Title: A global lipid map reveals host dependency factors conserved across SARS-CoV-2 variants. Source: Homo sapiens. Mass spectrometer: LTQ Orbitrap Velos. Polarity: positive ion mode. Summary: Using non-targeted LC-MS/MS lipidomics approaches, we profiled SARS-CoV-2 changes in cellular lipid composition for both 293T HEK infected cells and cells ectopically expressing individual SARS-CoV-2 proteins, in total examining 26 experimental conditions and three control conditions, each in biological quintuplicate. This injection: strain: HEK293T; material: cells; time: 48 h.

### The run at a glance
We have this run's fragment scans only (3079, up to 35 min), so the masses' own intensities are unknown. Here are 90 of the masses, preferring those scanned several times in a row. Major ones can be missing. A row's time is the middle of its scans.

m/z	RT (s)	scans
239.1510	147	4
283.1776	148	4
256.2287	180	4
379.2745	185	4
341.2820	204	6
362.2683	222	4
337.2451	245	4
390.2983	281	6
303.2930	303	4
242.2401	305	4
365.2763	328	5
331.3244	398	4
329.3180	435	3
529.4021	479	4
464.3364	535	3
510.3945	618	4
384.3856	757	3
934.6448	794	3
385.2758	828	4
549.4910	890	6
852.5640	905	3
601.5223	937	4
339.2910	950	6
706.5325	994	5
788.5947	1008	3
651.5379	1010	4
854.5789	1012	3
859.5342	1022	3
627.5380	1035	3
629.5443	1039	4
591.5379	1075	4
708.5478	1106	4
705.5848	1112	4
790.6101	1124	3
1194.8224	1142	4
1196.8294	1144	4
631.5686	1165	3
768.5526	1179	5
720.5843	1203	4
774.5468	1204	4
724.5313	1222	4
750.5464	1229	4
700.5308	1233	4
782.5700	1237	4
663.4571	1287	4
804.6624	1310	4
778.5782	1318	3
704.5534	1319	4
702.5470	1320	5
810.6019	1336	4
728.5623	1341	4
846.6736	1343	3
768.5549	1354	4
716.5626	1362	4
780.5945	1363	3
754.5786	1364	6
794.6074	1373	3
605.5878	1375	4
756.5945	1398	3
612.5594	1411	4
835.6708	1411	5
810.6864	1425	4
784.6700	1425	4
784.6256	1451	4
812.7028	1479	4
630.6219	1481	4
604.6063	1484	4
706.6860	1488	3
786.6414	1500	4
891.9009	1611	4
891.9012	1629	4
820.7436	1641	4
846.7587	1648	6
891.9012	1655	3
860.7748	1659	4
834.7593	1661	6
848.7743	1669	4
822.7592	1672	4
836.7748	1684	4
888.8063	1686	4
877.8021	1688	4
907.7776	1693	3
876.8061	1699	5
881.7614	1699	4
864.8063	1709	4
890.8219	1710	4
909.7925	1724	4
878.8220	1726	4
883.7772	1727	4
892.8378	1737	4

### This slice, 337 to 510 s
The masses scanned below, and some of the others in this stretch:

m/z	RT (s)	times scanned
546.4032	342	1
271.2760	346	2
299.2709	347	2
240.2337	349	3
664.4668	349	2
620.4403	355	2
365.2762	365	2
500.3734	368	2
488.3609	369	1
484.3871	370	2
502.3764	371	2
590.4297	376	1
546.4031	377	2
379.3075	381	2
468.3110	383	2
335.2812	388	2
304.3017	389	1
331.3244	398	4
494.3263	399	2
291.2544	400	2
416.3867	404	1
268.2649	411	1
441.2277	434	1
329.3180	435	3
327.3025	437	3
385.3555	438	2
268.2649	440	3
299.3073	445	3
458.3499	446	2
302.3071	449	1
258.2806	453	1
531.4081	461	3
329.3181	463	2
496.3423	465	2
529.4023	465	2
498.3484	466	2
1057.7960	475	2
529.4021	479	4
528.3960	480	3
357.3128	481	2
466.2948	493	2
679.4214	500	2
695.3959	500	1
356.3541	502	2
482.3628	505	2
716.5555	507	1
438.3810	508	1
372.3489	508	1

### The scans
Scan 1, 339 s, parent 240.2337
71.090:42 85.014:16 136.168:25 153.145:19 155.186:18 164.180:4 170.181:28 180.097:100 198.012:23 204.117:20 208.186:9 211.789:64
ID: Tentative composition C15H30NO+. This scan alone may not settle the call. Much of the strong signal is not assigned to this ion.

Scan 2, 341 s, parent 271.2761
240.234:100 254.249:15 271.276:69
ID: [M+H]+ of C16H34N2O; a weak lead is N-[3-(methylamino)propyl]dodecanamide, CCCCCCCCCCCC(=O)NCCCNC or something close to it.
Annotated peaks: 240.234 = C15H30NO+ loss of CH5N; 254.249 = C16H32NO+ loss of NH3; 271.276 = C16H35N2O+ (precursor)

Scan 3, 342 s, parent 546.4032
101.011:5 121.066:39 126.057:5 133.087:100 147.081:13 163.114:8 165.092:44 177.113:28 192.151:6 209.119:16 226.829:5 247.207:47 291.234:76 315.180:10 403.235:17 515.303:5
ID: [M+NH4]+ of C29H52O8; a weak lead is CCCCCCCCCc1ccc(OCCOCCOCCOCCOCCOCCOCCO)cc1 or something close to it.
Annotated peaks: 121.066 = C8H9O+; 147.081 = C10H11O+; 165.092 = C10H13O2+; 209.119 = C12H17O3+; 247.207 = C17H27O+; 291.234 = C19H31O2+; 403.235 = C20H35O8+ loss of C9H21N
Chance of each structure for C29H52O8 [M+NH4]+: CCCCCCCCCc1ccc(OCCOCCOCCOCCOCCOCCOCCO)cc1 0.21; CCCCCCC(C)(C)c1ccc(OCCOCCOCCOCCOCCOCCOCCO)cc1 0.17; something else 0.62

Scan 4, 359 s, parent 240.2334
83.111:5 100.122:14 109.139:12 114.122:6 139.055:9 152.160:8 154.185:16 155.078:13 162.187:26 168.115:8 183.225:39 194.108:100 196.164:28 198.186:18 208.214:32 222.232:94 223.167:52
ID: Tentative composition C15H30NO+. This scan alone may not settle the call. Much of the strong signal is not assigned to this ion.

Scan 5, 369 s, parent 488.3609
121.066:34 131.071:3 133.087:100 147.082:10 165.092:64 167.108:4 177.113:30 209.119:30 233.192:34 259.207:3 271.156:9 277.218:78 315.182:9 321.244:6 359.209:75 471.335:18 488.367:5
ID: Composition C26H50NO7+; not identified further. Likely class: Benzene and substituted derivatives.
Annotated peaks: 121.066 = C8H9O+; 147.082 = C10H11O+; 165.092 = C10H13O2+; 209.119 = C12H17O3+; 233.192 = C16H25O+; 271.156 = C14H23O5+; 315.182 = C16H27O6+ loss of C10H23NO; 359.209 = C18H31O7+ loss of C8H19N; 471.335 = C26H47O7+ loss of NH3; 488.367 = C26H50NO7+ (precursor)

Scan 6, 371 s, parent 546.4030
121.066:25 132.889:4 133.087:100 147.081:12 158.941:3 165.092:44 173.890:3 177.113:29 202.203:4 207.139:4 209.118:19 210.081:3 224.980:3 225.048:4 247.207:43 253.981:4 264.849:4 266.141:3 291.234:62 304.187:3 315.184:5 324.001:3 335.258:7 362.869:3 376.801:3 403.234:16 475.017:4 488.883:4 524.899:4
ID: [M+NH4]+ of C29H52O8; a weak lead is CCCCCCCCCc1ccc(OCCOCCOCCOCCOCCOCCOCCO)cc1 or something close to it.
Annotated peaks: 121.066 = C8H9O+; 147.081 = C10H11O+; 165.092 = C10H13O2+; 209.118 = C12H17O3+; 247.207 = C17H27O+; 291.234 = C19H31O2+; 403.234 = C20H35O8+ loss of C9H21N
Chance of each structure for C29H52O8 [M+NH4]+: CCCCCCCCCc1ccc(OCCOCCOCCOCCOCCOCCOCCO)cc1 0.21; CCCCCCC(C)(C)c1ccc(OCCOCCOCCOCCOCCOCCOCCO)cc1 0.17; something else 0.62

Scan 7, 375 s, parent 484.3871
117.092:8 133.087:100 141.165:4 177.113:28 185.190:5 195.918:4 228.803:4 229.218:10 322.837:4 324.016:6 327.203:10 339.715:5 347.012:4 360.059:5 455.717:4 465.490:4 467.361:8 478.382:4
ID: [M+NH4]+ of C24H50O8; a weak lead is CCCCCCCCCCOCCOCCOCCOCCOCCOCCOCCO or something close to it. Likely class: Organooxygen compounds.
Annotated peaks: 117.092 = C6H13O2+; 133.087 = C6H13O3+; 141.165 = C10H21+; 177.113 = C8H17O4+; 185.190 = C12H25O+; 229.218 = C14H29O2+; 327.203 = C14H31O8+ loss of C10H23N; 467.361 = C24H51O8+ loss of NH3

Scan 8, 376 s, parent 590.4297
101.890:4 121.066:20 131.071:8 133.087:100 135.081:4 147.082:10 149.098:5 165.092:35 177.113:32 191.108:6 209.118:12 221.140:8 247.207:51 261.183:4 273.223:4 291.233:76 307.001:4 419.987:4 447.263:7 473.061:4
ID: [M+NH4]+ of C31H56O9; a weak lead is CCCCCCCCCc1ccc(OCCOCCOCCOCCOCCOCCOCCOCCO)cc1 or something close to it.
Annotated peaks: 121.066 = C8H9O+; 131.071 = C6H11O3+; 135.081 = C9H11O+; 147.082 = C10H11O+; 149.098 = C10H13O+; 165.092 = C10H13O2+; 191.108 = C12H15O2+; 209.118 = C12H17O3+; 247.207 = C17H27O+; 273.223 = C19H29O+; 291.233 = C19H31O2+
Chance of each structure for C31H56O9 [M+NH4]+: CCCCCCCCCc1ccc(OCCOCCOCCOCCOCCOCCOCCOCCO)cc1 0.29; CCC(C)CCC(CC)c1ccc(OCCOCCOCCOCCOCCOCCOCCOCCO)cc1 0.04; CCCCCCC(C)(C)c1ccc(OCCOCCOCCOCCOCCOCCOCCOCCO)cc1 0.04; CCCCC(CCCC)c1ccc(OCCOCCOCCOCCOCCOCCOCCOCCO)cc1 0.03; something else 0.60

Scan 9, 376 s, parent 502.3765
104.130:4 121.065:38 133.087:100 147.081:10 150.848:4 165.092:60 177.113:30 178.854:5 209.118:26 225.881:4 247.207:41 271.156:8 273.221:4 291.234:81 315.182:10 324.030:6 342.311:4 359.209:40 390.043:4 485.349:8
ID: [M+NH4]+ of C27H48O7; a weak lead is CCCCCCCCCc1ccc(OCCOCCOCCOCCOCCOCCO)cc1 or something close to it.
Annotated peaks: 121.065 = C8H9O+; 147.081 = C10H11O+; 165.092 = C10H13O2+; 209.118 = C12H17O3+; 247.207 = C17H27O+; 271.156 = C14H23O5+; 315.182 = C16H27O6+ loss of C11H25NO; 359.209 = C18H31O7+ loss of C9H21N; 485.349 = C27H49O7+ loss of NH3
Chance of each structure for C27H48O7 [M+NH4]+: CCCCCCCCCc1ccc(OCCOCCOCCOCCOCCOCCO)cc1 0.37; CCCCCCC(C)(C)c1ccc(OCCOCCOCCOCCOCCOCCO)cc1 0.29; CCC(C)CCC(CC)c1ccc(OCCOCCOCCOCCOCCOCCO)cc1 0.04; something else 0.30

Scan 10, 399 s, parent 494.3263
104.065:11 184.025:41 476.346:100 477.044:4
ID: Tentative composition C24H49NO7P+. Much of the strong signal is not assigned to this ion.

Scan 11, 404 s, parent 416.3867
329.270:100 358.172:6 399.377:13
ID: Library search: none. Formula candidates: C23H50N3O3+, score 0.09.

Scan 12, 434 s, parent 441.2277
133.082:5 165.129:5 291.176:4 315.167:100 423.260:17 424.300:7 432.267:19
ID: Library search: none. Formula candidates: C19H38O9P+, score 0.10. Small ions: 165.129 C11H17O+.

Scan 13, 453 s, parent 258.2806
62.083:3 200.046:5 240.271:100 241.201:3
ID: Composition C16H36NO+; not identified further.
Annotated peaks: 240.271 = C16H34N+ loss of H2O
Chance of each structure for C16H35NO [M+H]+: 16-aminohexadecan-1-ol, NCCCCCCCCCCCCCCCCO 0.20; 1-aminohexadecan-2-ol, CCCCCCCCCCCCCCC(O)CN 0.05; something else 0.75

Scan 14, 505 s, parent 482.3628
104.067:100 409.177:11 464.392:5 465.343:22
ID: Tentative composition C24H53NO6P+.

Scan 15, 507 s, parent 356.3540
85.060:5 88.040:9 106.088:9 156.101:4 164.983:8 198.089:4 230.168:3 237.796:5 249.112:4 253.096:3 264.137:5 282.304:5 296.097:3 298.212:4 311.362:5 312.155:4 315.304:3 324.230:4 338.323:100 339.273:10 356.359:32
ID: Tentative composition C22H46NO2+. Much of the strong signal is not assigned to this ion.

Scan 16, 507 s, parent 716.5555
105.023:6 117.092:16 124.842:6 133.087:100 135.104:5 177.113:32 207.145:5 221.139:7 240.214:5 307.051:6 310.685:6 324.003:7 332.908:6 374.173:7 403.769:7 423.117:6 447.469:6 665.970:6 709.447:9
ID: Tentative composition C36H78NO12+. This spectrum alone may not be enough to confirm it.
Annotated peaks: 117.092 = C6H13O2+; 133.087 = C6H13O3+; 177.113 = C8H17O4+
Chance of each structure for C36H74O12 [M+NH4]+: CCCCCCCCCCCCCCOCCOCCOCCOCCOCCOCCOCCOCCOCCOCCOCCO 0.28; something else 0.72

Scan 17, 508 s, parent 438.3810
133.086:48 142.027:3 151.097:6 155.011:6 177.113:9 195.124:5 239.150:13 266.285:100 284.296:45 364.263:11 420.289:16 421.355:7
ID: Tentative composition C23H52NO6+. This scan alone may not settle the call. Much of the strong signal is not assigned to this ion.

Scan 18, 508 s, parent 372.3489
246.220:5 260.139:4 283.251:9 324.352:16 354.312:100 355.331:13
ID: Tentative composition C22H46NO3+. This scan alone may not settle the call.

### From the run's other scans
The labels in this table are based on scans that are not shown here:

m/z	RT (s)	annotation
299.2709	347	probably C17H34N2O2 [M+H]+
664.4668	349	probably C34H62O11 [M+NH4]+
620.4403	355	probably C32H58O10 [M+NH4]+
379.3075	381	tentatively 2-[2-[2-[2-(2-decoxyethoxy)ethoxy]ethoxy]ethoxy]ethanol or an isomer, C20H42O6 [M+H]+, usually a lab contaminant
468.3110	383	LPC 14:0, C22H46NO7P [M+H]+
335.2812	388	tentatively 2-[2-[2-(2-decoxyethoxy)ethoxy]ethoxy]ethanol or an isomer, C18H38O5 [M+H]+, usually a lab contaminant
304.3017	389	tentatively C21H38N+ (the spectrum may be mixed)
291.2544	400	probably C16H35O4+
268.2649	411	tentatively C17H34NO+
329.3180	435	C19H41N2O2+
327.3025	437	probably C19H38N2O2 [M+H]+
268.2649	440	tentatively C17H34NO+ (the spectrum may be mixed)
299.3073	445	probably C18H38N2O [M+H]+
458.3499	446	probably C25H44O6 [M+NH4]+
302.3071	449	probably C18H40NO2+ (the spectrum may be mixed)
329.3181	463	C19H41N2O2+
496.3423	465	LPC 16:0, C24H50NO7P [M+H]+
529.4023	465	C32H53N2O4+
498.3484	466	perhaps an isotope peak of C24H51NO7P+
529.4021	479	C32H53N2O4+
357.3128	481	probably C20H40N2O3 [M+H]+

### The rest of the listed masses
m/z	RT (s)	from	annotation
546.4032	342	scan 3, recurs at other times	tentatively CCCCCCCCCc1ccc(OCCOCCOCCOCCOCCOCCOCCO)cc1 or an isomer, C29H52O8 [M+NH4]+, usually a lab contaminant (perhaps background, or a peak's tail)
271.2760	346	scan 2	tentatively N-[3-(methylamino)propyl]dodecanamide or an isomer, C16H34N2O [M+H]+, usually a lab contaminant
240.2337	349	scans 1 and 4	tentatively C15H30NO+ (the spectrum may be mixed)
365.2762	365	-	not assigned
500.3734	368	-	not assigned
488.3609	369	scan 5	C26H50NO7+
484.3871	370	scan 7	tentatively CCCCCCCCCCOCCOCCOCCOCCOCCOCCOCCO or an isomer, C24H50O8 [M+NH4]+, usually a lab contaminant
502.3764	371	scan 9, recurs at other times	tentatively CCCCCCCCCc1ccc(OCCOCCOCCOCCOCCOCCO)cc1 or an isomer, C27H48O7 [M+NH4]+, usually a lab contaminant (perhaps background, or a peak's tail)
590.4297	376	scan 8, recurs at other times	tentatively CCCCCCCCCc1ccc(OCCOCCOCCOCCOCCOCCOCCOCCO)cc1 or an isomer, C31H56O9 [M+NH4]+, usually a lab contaminant (perhaps background, or a peak's tail)
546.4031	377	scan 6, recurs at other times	tentatively CCCCCCCCCc1ccc(OCCOCCOCCOCCOCCOCCOCCO)cc1 or an isomer, C29H52O8 [M+NH4]+, usually a lab contaminant (perhaps background, or a peak's tail)
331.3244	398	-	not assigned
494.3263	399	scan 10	tentatively C24H49NO7P+ (the spectrum may be mixed)
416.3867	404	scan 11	not assigned
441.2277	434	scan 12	not assigned
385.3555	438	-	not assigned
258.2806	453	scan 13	C16H36NO+
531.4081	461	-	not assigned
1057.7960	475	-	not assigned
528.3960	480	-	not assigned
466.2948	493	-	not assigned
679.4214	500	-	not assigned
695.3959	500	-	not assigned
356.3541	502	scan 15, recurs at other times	tentatively C22H46NO2+ (the spectrum may be mixed) (perhaps background, or a peak's tail)
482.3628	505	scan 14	tentatively C24H53NO6P+
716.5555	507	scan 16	tentatively C36H78NO12+
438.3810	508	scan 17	tentatively C23H52NO6+ (the spectrum may be mixed)
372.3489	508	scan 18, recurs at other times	tentatively C22H46NO3+ (perhaps background, or a peak's tail)